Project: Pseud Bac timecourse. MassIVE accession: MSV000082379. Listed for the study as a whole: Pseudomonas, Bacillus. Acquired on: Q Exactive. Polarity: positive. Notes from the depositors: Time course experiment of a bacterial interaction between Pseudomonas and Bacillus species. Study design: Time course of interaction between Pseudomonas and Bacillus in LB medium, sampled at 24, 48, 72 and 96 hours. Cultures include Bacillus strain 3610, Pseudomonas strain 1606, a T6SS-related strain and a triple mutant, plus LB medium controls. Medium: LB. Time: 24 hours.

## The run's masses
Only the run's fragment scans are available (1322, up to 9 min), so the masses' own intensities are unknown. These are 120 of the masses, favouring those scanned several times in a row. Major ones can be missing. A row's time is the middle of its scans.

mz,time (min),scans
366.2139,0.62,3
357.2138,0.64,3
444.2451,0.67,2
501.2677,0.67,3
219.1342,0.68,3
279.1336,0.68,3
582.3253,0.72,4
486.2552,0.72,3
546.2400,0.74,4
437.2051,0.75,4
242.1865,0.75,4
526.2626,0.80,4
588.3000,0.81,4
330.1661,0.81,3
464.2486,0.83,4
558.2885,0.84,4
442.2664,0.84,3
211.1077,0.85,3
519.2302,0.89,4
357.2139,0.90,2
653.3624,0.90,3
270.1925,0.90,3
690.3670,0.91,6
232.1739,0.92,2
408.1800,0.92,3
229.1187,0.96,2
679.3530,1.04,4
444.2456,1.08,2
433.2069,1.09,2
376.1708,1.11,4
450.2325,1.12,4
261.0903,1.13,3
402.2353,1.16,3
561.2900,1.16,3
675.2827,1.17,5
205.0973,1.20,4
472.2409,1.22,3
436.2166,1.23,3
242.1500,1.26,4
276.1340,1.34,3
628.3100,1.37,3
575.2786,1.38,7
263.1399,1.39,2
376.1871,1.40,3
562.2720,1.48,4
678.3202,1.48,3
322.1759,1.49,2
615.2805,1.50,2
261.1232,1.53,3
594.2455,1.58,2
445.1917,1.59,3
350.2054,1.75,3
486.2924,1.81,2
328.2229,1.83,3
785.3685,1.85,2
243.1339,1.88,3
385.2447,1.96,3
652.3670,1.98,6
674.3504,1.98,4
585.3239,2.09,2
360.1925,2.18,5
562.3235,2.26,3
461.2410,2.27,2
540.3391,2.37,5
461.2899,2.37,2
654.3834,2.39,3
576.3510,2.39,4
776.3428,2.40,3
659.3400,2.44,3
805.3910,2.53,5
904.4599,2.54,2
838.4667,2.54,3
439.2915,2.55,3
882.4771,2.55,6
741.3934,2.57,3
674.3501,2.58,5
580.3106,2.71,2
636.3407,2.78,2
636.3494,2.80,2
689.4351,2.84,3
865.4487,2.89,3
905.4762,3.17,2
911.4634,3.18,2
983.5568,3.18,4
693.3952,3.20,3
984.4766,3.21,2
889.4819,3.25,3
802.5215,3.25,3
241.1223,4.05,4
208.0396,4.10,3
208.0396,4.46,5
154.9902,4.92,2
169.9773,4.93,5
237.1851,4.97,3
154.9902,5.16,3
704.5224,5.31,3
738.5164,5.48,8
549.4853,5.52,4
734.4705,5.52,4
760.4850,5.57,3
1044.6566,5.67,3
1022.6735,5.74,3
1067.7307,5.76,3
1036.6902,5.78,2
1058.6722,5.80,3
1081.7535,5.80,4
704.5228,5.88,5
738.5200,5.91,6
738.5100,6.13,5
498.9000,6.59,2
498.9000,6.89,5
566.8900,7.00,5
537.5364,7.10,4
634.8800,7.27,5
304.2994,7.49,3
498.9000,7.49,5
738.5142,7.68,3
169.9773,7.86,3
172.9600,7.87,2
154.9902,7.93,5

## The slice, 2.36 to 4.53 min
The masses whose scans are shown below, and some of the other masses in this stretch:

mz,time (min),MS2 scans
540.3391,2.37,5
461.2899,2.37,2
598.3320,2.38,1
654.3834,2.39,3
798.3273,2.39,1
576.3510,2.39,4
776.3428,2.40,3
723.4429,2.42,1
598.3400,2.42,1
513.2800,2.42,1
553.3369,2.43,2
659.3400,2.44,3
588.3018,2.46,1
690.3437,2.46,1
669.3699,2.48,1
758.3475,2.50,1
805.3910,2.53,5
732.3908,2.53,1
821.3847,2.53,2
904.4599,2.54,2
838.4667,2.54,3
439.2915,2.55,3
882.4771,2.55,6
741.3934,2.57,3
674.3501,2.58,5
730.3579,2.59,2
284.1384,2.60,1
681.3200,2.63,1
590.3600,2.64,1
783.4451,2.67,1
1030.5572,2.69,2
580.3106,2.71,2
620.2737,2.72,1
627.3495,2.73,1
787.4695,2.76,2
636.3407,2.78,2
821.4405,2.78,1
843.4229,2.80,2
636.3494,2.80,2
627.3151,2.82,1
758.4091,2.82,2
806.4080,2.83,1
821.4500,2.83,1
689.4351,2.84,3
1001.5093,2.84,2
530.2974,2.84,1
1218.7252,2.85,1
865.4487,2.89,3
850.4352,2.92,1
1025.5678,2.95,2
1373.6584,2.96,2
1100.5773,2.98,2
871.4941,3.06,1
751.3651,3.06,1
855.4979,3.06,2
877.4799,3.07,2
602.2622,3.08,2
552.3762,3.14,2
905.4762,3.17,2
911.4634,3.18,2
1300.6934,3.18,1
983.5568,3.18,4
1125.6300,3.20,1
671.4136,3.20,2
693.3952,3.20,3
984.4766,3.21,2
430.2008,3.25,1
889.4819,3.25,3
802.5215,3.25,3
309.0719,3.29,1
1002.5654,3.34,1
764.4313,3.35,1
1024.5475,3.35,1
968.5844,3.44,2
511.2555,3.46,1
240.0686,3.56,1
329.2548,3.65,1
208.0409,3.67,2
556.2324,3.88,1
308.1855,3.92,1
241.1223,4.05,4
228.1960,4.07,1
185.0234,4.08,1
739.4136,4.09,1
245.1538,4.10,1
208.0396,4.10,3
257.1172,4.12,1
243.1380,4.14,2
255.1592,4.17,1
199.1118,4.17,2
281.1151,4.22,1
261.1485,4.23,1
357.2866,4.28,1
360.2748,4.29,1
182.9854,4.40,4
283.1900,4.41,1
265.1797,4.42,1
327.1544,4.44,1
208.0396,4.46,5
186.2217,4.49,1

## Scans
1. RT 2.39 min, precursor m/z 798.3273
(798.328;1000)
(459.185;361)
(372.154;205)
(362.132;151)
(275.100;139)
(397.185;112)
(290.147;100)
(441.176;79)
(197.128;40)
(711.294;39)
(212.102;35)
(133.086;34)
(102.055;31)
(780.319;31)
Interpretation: C35H49N7NaO13+; most likely C35H49N7O13 as [M+Na]+. No structure assigned. Likely class: Polypeptides. Another ion of the same compound would help confirm this.
Assigned peaks: 798.328 C35H49N7NaO13+ precursor; 780.319 C35H47N7NaO12+; 711.294 C32H44N6NaO11+; 275.100 C12H16N2NaO4+; 197.128 C10H17N2O2+; 133.086 C6H13O3+; 102.055 C4H8NO2+

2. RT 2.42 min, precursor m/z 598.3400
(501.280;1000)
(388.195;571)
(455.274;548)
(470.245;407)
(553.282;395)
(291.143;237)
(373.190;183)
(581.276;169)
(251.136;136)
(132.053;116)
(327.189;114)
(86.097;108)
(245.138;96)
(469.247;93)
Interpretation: Losses from the precursor: C2H7N to 553.282. Fragments with one fitting formula: 86.097 C5H12N+.

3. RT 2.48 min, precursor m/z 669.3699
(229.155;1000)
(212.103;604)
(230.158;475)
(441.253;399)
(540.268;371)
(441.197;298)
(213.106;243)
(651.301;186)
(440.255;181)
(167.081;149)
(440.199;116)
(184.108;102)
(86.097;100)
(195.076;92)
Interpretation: Fragments with one fitting formula: 167.081 C8H11N2O2+, 86.097 C5H12N+.

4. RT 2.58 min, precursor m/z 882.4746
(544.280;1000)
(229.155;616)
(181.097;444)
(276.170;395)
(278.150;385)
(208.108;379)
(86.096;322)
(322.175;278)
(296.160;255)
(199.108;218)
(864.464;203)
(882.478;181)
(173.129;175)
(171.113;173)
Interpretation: Losses from the precursor: H2O to 864.464. Fragments with one fitting formula: 173.129 C8H17N2O2+, 171.113 C8H15N2O2+, 86.096 C5H12N+.

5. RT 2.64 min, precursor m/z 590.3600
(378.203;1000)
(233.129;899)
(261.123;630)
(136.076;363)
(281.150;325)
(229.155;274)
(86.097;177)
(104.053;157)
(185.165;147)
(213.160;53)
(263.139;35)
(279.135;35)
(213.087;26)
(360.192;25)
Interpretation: Fragments with one fitting formula: 136.076 C8H10NO+, 86.097 C5H12N+.

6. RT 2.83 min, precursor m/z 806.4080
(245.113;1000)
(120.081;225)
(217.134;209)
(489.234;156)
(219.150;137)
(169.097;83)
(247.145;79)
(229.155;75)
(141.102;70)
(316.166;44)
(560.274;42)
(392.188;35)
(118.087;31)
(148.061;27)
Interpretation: [M+H]+ of C41H55N7O10; a weak lead is CC(NC(=O)C(NC(=O)C(N)Cc1ccccc1)C(C)C)C(=O)N1CCCC1C(=O)NC(Cc1ccccc1)C(=O)N1CCCC1C(=O)NC(CCC(=O)O)C(=O)O or something close to it.
Candidates for C41H55N7O10 [M+H]+, with the chance of each: CC(NC(=O)C(NC(=O)C(N)Cc1ccccc1)C(C)C)C(=O)N1CCCC1C(=O)NC(Cc1ccccc1)C(=O)N1CCCC1C(=O)NC(CCC(=O)O)C(=O)O: 0.24; none of these: 0.76
Assigned peaks: 489.234 C24H33N4O7+; 316.166 C17H22N3O3+; 247.145 C14H19N2O2+; 245.113 C10H17N2O5+; 229.155 C11H21N2O3+; 219.150 C13H19N2O+; 217.134 C13H17N2O+; 169.097 C8H13N2O2+; 141.102 C7H13N2O+; 120.081 C8H10N+

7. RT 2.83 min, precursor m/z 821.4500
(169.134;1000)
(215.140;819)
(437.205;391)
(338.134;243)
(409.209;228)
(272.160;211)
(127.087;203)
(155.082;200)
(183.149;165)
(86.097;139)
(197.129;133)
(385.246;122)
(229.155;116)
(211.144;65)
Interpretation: Ion formula probably C40H62N8NaO9+. Another ion of the same compound would help confirm this.
Assigned peaks: 229.155 C11H21N2O3+; 215.140 C10H19N2O3+; 211.144 C11H19N2O2+; 197.129 C10H17N2O2+; 183.149 C10H19N2O+; 169.134 C9H17N2O+; 155.082 C7H11N2O2+; 127.087 C6H11N2O+; 86.097 C5H12N+

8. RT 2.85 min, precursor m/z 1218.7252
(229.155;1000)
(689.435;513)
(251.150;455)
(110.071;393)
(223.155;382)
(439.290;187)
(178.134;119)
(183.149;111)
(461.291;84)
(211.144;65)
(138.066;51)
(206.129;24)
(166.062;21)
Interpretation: Fragments with one fitting formula: 138.066 C6H8N3O+, 110.071 C5H8N3+.

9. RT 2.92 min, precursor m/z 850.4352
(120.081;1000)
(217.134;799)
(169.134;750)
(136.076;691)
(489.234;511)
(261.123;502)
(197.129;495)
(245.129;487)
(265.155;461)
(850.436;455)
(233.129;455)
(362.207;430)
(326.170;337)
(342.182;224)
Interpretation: Fragments with one fitting formula: 169.134 C9H17N2O+, 136.076 C8H10NO+, 120.081 C8H10N+.

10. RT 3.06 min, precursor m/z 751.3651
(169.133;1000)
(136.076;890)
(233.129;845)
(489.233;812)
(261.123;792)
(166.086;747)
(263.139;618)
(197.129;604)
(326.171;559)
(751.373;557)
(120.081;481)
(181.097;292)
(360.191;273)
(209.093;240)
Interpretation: Fragments with one fitting formula: 169.133 C9H17N2O+, 136.076 C8H10NO+, 120.081 C8H10N+.

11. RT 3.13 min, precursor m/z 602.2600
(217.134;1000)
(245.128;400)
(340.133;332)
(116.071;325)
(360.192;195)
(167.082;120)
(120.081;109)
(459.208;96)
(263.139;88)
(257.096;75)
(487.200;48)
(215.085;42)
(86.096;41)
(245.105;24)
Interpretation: Fragments with one fitting formula: 167.082 C8H11N2O2+, 120.081 C8H10N+, 116.071 C5H10NO2+.

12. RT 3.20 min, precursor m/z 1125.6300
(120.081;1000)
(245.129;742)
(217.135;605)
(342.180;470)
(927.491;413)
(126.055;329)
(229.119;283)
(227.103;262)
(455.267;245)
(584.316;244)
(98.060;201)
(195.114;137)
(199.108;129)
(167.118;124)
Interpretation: Fragments with one fitting formula: 167.118 C9H15N2O+, 126.055 C6H8NO2+, 120.081 C8H10N+, 98.060 C5H8NO+.

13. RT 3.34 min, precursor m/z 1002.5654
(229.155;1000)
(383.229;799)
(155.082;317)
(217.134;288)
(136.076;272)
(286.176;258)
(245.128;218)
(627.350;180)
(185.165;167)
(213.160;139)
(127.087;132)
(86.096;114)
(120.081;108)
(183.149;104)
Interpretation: Ion formula probably C52H76N9O11+.
Assigned peaks: 286.176 C13H24N3O4+; 245.128 C14H17N2O2+; 229.155 C11H21N2O3+; 217.134 C13H17N2O+; 213.160 C11H21N2O2+; 185.165 C10H21N2O+; 183.149 C10H19N2O+; 155.082 C7H11N2O2+; 136.076 C8H10NO+; 127.087 C6H11N2O+; 120.081 C8H10N+; 86.096 C5H12N+

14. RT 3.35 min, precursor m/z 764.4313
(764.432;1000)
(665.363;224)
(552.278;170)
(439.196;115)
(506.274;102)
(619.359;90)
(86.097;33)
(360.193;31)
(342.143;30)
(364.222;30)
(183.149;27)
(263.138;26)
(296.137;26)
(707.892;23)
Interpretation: [M+Na]+ of C38H59N7O8; a weak lead is CCC(C)C(NC(=O)C(NC(=O)C1CCCN1C(=O)C(Cc1ccccc1)NC(=O)C1CCCN1C(=O)CN)C(C)CC)C(=O)NC(C(=O)O)C(C)C or something close to it.
Candidates for C38H59N7O8 [M+Na]+, with the chance of each: CCC(C)C(NC(=O)C(NC(=O)C1CCCN1C(=O)C(Cc1ccccc1)NC(=O)C1CCCN1C(=O)CN)C(C)CC)C(=O)NC(C(=O)O)C(C)C: 0.34; CCC(C)C(NC(=O)C1CCCN1C(=O)C(Cc1ccccc1)NC(=O)C1CCCN1C(=O)CN)C(=O)NC(CC(C)C)C(=O)NC(C(=O)O)C(C)C: 0.16; none of these: 0.50
Assigned peaks: 764.432 C38H59N7NaO8+ precursor; 263.138 C14H19N2O3+; 183.149 C10H19N2O+; 86.097 C5H12N+

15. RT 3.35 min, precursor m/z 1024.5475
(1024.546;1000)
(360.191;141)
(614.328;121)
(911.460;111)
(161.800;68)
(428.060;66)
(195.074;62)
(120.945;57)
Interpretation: Ion formula probably C52H75N9NaO11+. This scan alone may not settle the call.

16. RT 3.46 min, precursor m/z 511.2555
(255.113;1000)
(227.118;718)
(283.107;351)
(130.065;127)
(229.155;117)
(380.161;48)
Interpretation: C27H35N4O6+; most likely C27H34N4O6 as [M+H]+. No structure assigned.
Assigned peaks: 380.161 C21H22N3O4+; 283.107 C16H15N2O3+; 255.113 C15H15N2O2+; 229.155 C11H21N2O3+; 227.118 C14H15N2O+; 130.065 C9H8N+

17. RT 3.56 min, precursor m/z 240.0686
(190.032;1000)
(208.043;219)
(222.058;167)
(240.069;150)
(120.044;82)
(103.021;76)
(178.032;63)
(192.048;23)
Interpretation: C11H14NO3S+; most likely C11H13NO3S as [M+H]+. No structure assigned.
Candidates for C11H13NO3S [M+H]+, with the chance of each: COC(O)C1CSC(c2ccccc2O)=N1 (in silico): 0.09; COCC1(O)CSC(c2ccccc2O)=N1 (in silico): 0.04; COC1(CO)CSC(c2ccccc2O)=N1 (in silico): 0.03; COC1SC(c2ccccc2O)=NC1CO (in silico): 0.03; none of these: 0.81
Assigned peaks: 240.069 C11H14NO3S+ precursor; 222.058 C11H12NO2S+; 208.043 C10H10NO2S+; 190.032 C10H8NOS+; 178.032 C9H8NOS+; 120.044 C7H6NO+; 103.021 C4H7OS+

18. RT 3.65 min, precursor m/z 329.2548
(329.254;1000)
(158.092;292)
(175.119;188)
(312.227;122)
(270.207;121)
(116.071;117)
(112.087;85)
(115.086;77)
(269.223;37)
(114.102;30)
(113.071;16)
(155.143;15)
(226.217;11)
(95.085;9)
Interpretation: Neutral formula C16H32N4O3 ([M+H]+); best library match C10:0 N-Acyl Arginine, SMILES CCCCCCCCCC(=O)NC(CCCN=C(N)N)C(=O)O.
Assigned peaks: 329.254 C16H33N4O3+ precursor; 270.207 C15H28NO3+ (piece *CCCC(NC(=O)CCCCCCCCC)C(=O)O); 269.223 C15H29N2O2+; 226.217 C14H28NO+; 175.119 C6H15N4O2+ (piece *NC(CCCN=C(N)N)C(=O)O); 158.092 C6H12N3O2+ (piece *C(CCCN=C(N)N)C(=O)O); 155.143 C10H19O+ (piece *C(=O)CCCCCCCCC); 116.071 C5H10NO2+; 115.086 C5H11N2O+; 114.102 C5H12N3+; 113.071 C5H9N2O+; 112.087 C5H10N3+; 95.085 C7H11+

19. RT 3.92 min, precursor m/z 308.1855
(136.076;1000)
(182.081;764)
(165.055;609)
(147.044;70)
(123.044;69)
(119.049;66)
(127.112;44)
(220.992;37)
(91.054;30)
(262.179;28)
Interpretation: Neutral formula C17H25NO4 ([M+H]+); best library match Tyr-C8:0, SMILES CCCCCCCC(=O)NC(Cc1ccc(O)cc1)C(=O)O.
Assigned peaks: 182.081 C9H12NO3+ (piece *NC(Cc1ccc(O)cc1)C(=O)O); 165.055 C9H9O3+ (piece *C(Cc1ccc(O)cc1)C(=O)O); 147.044 C9H7O2+; 136.076 C8H10NO+ tyrosine immonium; 127.112 C8H15O+ (piece *C(=O)CCCCCCC); 123.044 C7H7O2+; 119.049 C8H7O+; 91.054 C7H7+ benzyl/tropylium

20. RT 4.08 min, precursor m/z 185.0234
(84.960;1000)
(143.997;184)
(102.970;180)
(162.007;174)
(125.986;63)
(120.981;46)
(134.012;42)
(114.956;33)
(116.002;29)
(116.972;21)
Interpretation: Reads as calcium adduct ion (CaC5H9N2O3+).

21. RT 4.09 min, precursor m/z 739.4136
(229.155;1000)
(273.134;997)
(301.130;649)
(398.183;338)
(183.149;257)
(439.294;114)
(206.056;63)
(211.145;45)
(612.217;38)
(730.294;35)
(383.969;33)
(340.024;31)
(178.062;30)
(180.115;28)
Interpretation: C37H55N8O8+; most likely C37H54N8O8 as [M+H]+. No structure assigned.
Assigned peaks: 229.155 C11H21N2O3+; 211.145 C11H19N2O2+; 206.056 C9H8N3O3+; 183.149 C10H19N2O+

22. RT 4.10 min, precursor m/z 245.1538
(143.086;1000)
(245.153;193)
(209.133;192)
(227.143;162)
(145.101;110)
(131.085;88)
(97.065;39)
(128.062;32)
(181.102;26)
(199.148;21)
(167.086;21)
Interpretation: The ion is C16H21O2+.
Assigned peaks: 245.153 C16H21O2+ precursor; 227.143 C16H19O+; 209.133 C16H17+; 145.101 C11H13+; 143.086 C11H11+; 131.085 C10H11+

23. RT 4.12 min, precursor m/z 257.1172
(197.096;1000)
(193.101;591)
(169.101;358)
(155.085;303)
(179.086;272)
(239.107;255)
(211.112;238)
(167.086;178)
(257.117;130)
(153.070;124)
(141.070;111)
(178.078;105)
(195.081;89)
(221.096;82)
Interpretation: The ion is C16H17O3+.
Candidates, with the chance of each: 2-(6-oxo-7,8,9,10-tetrahydrophenanthren-8a-yl)acetic acid, O=C(O)CC12CCC(=O)C=C1c1ccccc1CC2 as [M+H]+: 0.07; 3-[1-(2-carboxyethyl)-4H-naphthalen-1-yl]propanoic acid, O=C(O)CCC1(CCC(=O)O)C=CCc2ccccc21 as [M+H-H2O]+: 0.04; 2-(4-methyl-1,2-dihydrobenzo[f]isochromen-4-yl)acetic acid, CC1(CC(=O)O)OCCc2c1ccc1ccccc21 as [M+H]+: 0.04; O=C(O)CC1CC2CCc3ccccc3C2=CC1=O as [M+H]+: 0.03; none of these: 0.82
Assigned peaks: 257.117 C16H17O3+ precursor; 239.107 C16H15O2+; 221.096 C16H13O+; 211.112 C15H15O+; 197.096 C14H13O+; 195.081 C14H11O+; 193.101 C15H13+; 179.086 C14H11+; 178.078 C14H10+•; 169.101 C13H13+; 167.086 C13H11+; 155.085 C12H11+; 153.070 C12H9+; 141.070 C11H9+

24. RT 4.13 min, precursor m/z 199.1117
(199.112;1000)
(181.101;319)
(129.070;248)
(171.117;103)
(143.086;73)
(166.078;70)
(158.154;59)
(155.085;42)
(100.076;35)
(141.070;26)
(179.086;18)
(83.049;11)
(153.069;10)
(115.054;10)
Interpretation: The ion is C14H15O+.
Assigned peaks: 199.112 C14H15O+ precursor; 181.101 C14H13+; 171.117 C13H15+; 166.078 C13H10+•; 155.085 C12H11+; 143.086 C11H11+; 141.070 C11H9+; 129.070 C10H9+

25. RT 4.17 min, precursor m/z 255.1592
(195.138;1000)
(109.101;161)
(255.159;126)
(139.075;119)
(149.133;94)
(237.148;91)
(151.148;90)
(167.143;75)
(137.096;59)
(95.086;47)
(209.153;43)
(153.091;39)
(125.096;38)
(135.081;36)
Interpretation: The ion is C14H23O4+.
Assigned peaks: 255.159 C14H23O4+ precursor; 237.148 C14H21O3+; 209.153 C13H21O2+; 195.138 C12H19O2+; 167.143 C11H19O+; 151.148 C11H19+; 149.133 C11H17+; 139.075 C8H11O2+; 137.096 C9H13O+; 109.101 C8H13+; 95.086 C7H11+

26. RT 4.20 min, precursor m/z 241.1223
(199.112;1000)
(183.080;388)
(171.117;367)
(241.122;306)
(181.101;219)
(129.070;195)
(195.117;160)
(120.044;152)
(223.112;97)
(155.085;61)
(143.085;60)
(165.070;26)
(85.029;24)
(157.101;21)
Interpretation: The ion is C16H17O2+.
Assigned peaks: 241.122 C16H17O2+ precursor; 223.112 C16H15O+; 199.112 C14H15O+; 195.117 C15H15+; 183.080 C13H11O+; 181.101 C14H13+; 171.117 C13H15+; 155.085 C12H11+; 143.085 C11H11+; 129.070 C10H9+

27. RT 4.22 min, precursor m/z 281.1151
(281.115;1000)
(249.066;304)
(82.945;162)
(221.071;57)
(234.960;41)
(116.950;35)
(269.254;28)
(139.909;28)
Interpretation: The ion is C16H18NaO3+. Another ion of the same compound would help confirm this.

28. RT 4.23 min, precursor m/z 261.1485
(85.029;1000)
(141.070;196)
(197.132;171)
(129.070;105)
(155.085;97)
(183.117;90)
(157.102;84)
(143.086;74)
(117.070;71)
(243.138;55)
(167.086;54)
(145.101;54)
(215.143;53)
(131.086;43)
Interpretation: The ion is C16H21O3+.
Assigned peaks: 243.138 C16H19O2+; 215.143 C15H19O+; 197.132 C15H17+; 183.117 C14H15+; 167.086 C13H11+; 157.102 C12H13+; 155.085 C12H11+; 145.101 C11H13+; 143.086 C11H11+; 141.070 C11H9+; 131.086 C10H11+; 129.070 C10H9+; 117.070 C9H9+; 85.029 C4H5O2+

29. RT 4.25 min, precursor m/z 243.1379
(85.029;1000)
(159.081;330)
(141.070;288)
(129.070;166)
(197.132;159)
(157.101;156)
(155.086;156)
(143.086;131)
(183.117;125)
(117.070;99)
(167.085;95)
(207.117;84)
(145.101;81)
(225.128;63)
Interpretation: The ion is C16H19O2+.
Assigned peaks: 225.128 C16H17O+; 207.117 C16H15+; 197.132 C15H17+; 183.117 C14H15+; 167.085 C13H11+; 159.081 C11H11O+; 157.101 C12H13+; 155.086 C12H11+; 145.101 C11H13+; 143.086 C11H11+; 141.070 C11H9+; 129.070 C10H9+; 117.070 C9H9+; 85.029 C4H5O2+

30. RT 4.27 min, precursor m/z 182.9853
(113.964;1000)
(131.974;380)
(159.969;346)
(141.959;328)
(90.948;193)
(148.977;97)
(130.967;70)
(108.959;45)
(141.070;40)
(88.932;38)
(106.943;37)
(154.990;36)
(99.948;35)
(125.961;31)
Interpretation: Likely inorganic or metal-containing ion.

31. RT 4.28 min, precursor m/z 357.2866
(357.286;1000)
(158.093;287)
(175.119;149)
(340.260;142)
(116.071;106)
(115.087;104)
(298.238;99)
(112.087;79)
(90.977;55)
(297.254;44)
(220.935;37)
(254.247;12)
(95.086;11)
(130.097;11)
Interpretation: Tentative: Arg-C12:0 (C18H36N4O3, [M+H]+), CCCCCCCCCCCC(=O)NC(CCCN=C(N)N)C(=O)O, or a close isomer. Chain, branch and double-bond positions are not determined.
Assigned peaks: 357.286 C18H37N4O3+ precursor; 340.260 C18H34N3O3+; 298.238 C17H32NO3+; 297.254 C17H33N2O2+; 254.247 C16H32NO+; 175.119 C6H15N4O2+; 158.093 C6H12N3O2+; 130.097 C5H12N3O+; 116.071 C5H10NO2+; 115.087 C5H11N2O+; 112.087 C5H10N3+; 95.086 C7H11+

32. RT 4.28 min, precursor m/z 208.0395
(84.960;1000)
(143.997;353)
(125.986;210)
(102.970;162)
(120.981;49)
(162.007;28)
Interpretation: Reads as calcium adduct ion (CaC7H10N3O2+).

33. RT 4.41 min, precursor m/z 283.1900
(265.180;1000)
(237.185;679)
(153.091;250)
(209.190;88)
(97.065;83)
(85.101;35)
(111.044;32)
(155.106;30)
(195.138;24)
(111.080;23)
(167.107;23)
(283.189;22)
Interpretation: C16H27O4+; most likely C16H26O4 as [M+H]+. No structure assigned.
Assigned peaks: 283.189 C16H27O4+ precursor; 265.180 C16H25O3+; 237.185 C15H25O2+; 209.190 C14H25O+; 153.091 C9H13O2+; 97.065 C6H9O+

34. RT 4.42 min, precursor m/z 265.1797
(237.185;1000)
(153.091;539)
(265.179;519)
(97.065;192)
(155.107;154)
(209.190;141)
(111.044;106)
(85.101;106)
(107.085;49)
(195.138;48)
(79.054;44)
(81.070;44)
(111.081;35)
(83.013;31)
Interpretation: Appears at about the same time as scan 33, and the two masses fit one molecule, C16H26O4, as [M+H]+ there and [M+H-H2O]+ here. That would make the ion C16H25O3+.
Assigned peaks: 265.179 C16H25O3+ precursor; 237.185 C15H25O2+; 209.190 C14H25O+; 195.138 C12H19O2+; 155.107 C9H15O2+; 153.091 C9H13O2+; 111.044 C6H7O2+; 107.085 C8H11+; 97.065 C6H9O+; 85.101 C6H13+; 81.070 C6H9+; 79.054 C6H7+

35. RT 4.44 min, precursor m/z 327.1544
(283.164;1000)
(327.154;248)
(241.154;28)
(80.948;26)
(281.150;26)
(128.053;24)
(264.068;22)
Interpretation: Elutes with scan 33, and the two masses fit one molecule, C16H26O4, as [M+H]+ there and [M+2Na-H]+ here. Without that clue: Losses from the precursor: CO2 to 283.164. Ranked ion formulas (unconfirmed): C15H23N2O6+, score 0.83. The first would be C15H22N2O6 as [M+H]+.

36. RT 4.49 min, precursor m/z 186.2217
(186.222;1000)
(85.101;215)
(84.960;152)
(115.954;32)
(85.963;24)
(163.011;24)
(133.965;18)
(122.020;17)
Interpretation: The ion is C12H28N+.

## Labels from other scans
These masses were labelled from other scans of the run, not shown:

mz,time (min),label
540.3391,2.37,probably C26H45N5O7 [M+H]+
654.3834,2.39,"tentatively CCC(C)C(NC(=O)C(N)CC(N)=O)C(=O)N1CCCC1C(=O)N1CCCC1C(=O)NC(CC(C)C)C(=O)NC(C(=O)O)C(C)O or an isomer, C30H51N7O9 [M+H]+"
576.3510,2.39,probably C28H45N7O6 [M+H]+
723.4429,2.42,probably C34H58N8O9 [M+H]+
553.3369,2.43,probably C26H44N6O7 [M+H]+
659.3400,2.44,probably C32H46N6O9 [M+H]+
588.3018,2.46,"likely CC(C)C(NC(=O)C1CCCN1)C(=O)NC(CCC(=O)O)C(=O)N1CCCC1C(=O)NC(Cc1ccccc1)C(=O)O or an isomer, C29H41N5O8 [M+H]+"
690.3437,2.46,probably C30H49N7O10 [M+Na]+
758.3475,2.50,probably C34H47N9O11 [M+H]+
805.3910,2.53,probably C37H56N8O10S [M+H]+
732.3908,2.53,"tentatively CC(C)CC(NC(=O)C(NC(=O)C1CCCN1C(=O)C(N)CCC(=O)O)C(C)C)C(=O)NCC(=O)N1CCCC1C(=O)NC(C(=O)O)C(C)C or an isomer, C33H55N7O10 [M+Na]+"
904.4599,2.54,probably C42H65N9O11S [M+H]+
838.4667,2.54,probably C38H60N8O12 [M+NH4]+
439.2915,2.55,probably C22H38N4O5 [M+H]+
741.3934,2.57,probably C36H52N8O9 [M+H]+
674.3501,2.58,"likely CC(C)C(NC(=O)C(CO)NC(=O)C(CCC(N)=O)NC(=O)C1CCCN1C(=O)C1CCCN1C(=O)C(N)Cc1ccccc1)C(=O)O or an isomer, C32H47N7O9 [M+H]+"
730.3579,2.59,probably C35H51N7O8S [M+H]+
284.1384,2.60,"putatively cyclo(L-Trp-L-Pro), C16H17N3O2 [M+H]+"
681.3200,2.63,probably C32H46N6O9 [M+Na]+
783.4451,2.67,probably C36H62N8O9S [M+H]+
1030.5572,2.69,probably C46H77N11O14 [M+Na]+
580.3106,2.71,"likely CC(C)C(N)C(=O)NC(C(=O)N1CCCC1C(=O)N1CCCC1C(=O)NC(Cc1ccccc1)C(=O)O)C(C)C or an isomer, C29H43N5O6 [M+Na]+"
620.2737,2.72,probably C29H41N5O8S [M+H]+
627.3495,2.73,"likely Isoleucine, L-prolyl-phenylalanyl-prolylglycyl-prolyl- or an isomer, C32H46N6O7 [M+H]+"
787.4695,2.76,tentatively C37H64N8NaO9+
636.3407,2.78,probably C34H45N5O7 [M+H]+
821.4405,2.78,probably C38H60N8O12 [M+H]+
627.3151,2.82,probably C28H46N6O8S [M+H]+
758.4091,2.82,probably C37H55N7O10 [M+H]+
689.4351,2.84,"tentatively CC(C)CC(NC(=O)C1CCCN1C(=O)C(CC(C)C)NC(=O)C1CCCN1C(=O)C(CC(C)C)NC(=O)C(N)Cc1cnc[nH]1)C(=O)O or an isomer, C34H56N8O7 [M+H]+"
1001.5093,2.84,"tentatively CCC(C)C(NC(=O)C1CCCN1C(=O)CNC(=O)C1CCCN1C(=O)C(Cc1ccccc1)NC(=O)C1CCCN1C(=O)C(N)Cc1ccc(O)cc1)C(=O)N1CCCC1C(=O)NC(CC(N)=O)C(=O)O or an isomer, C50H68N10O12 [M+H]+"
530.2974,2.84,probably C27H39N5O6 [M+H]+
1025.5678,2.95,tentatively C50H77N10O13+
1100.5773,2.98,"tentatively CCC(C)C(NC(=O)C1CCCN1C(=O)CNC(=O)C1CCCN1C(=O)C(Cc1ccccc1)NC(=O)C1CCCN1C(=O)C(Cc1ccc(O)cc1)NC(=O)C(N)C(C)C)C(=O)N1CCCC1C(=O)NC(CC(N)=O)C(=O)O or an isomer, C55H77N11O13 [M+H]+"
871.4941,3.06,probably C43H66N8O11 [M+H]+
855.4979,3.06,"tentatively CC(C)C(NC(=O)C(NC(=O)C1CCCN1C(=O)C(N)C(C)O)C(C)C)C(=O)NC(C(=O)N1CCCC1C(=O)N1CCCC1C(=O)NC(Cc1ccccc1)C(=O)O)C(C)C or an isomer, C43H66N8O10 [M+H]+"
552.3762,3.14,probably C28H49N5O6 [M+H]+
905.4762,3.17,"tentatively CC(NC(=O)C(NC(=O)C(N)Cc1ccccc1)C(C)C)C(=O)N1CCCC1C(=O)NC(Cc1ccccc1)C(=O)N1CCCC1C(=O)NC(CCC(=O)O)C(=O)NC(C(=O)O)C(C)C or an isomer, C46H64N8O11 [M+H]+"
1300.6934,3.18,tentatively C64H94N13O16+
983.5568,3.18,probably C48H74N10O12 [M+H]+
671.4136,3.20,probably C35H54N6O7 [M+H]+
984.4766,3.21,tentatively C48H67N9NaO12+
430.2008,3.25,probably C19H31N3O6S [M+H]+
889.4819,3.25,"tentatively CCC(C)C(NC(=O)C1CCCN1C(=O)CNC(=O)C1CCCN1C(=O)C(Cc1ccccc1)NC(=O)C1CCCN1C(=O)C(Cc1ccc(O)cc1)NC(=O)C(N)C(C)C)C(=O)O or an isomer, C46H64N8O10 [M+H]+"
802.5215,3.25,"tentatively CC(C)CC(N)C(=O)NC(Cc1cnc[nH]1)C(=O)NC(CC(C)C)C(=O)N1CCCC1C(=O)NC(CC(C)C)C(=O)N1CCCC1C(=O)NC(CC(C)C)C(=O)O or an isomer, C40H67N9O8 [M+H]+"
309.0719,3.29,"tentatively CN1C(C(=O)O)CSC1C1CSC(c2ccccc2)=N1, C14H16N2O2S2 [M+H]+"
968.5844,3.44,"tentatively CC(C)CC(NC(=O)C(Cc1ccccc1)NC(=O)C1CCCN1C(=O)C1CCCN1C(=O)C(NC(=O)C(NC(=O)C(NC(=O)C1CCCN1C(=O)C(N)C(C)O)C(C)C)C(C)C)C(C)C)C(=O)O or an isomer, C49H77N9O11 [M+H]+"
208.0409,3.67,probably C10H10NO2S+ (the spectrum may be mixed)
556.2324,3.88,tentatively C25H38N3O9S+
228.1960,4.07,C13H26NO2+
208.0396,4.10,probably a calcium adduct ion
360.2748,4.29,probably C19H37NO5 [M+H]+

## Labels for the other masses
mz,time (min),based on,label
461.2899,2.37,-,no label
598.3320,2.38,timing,probably [M+Na]+ of the molecule that gives 576.3510 (C28H45N7O6)
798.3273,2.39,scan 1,probably C35H49N7O13 [M+Na]+
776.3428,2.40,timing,probably [M+H]+ of the molecule that gives 798.3273 (C35H49N7O13)
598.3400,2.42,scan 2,no label
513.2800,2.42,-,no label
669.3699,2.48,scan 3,no label
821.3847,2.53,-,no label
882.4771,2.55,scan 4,no label
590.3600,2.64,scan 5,no label
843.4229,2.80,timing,probably [M+Na]+ of the molecule that gives 821.4405 (C38H60N8O12)
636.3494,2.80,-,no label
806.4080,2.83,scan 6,"tentatively CC(NC(=O)C(NC(=O)C(N)Cc1ccccc1)C(C)C)C(=O)N1CCCC1C(=O)NC(Cc1ccccc1)C(=O)N1CCCC1C(=O)NC(CCC(=O)O)C(=O)O or an isomer, C41H55N7O10 [M+H]+"
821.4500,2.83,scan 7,tentatively C40H62N8NaO9+
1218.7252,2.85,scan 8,no label
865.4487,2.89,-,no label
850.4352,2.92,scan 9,no label
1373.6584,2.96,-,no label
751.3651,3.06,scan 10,no label
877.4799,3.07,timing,probably [M+Na]+ of the molecule that gives 855.4979 (C43H66N8O10)
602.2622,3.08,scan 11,no label
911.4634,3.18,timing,probably [M+Na]+ of the molecule that gives 889.4819 (C46H64N8O10)
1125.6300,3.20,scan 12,no label
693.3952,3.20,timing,probably [M+Na]+ of the molecule that gives 671.4136 (C35H54N6O7)
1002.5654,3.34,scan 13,tentatively C52H76N9O11+
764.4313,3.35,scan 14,"tentatively CCC(C)C(NC(=O)C(NC(=O)C1CCCN1C(=O)C(Cc1ccccc1)NC(=O)C1CCCN1C(=O)CN)C(C)CC)C(=O)NC(C(=O)O)C(C)C or an isomer, C38H59N7O8 [M+Na]+"
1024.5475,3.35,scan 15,tentatively C52H75N9NaO11+
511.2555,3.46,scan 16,probably C27H34N4O6 [M+H]+
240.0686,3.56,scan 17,probably C11H13NO3S [M+H]+
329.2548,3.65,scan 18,"putatively C10:0 N-Acyl Arginine, C16H32N4O3 [M+H]+"
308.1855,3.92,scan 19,"putatively Tyr-C8:0, C17H25NO4 [M+H]+"
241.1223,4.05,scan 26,C16H17O2+
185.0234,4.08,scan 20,probably a calcium adduct ion
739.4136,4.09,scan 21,probably C37H54N8O8 [M+H]+
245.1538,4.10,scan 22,C16H21O2+
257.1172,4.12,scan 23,C16H17O3+
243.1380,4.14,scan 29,C16H19O2+
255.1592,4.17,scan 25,C14H23O4+
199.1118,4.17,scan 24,C14H15O+
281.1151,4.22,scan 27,probably C16H18NaO3+
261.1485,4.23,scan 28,C16H21O3+
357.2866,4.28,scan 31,"tentatively Arg-C12:0 or an isomer, C18H36N4O3 [M+H]+"
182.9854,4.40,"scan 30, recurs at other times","probably an inorganic or metal-containing ion (perhaps background, or a peak's tail)"
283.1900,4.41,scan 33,probably C16H26O4 [M+H]+
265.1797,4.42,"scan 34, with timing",probably [M+H-H2O]+ of the molecule that gives 283.1900 (C16H26O4)
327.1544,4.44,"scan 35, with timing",probably [M+2Na-H]+ of the molecule that gives 283.1900 (C16H26O4)
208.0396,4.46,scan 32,probably a calcium adduct ion
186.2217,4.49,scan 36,probably C12H28N+

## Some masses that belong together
- At 2.39 min, 2 masses probably come from one molecule, C35H49N7O13: 798.3273 [M+Na]+ and 776.3428 [M+H]+.
- At 2.39 min, 2 masses probably come from one molecule, C28H45N7O6: 576.3510 [M+H]+ and 598.3320 [M+Na]+.
- At 2.78 min, 2 masses probably come from one molecule, C38H60N8O12: 821.4405 [M+H]+ and 843.4229 [M+Na]+.
- At 3.06 min, 2 masses probably come from one molecule, tentatively CC(C)C(NC(=O)C(NC(=O)C1CCCN1C(=O)C(N)C(C)O)C(C)C)C(=O)NC(C(=O)N1CCCC1C(=O)N1CCCC1C(=O)NC(Cc1ccccc1)C(=O)O)C(C)C or an isomer (C43H66N8O10): 855.4979 [M+H]+ and 877.4799 [M+Na]+.
- At 3.20 min, 2 masses probably come from one molecule, C35H54N6O7: 671.4136 [M+H]+ and 693.3952 [M+Na]+.
- At 3.25 min, 2 masses probably come from one molecule, tentatively CCC(C)C(NC(=O)C1CCCN1C(=O)CNC(=O)C1CCCN1C(=O)C(Cc1ccccc1)NC(=O)C1CCCN1C(=O)C(Cc1ccc(O)cc1)NC(=O)C(N)C(C)C)C(=O)O or an isomer (C46H64N8O10): 889.4819 [M+H]+ and 911.4634 [M+Na]+.
- At 4.41 min, 3 masses probably come from one molecule, C16H26O4: 283.1900 [M+H]+, 265.1797 [M+H-H2O]+ and 327.1544 [M+2Na-H]+.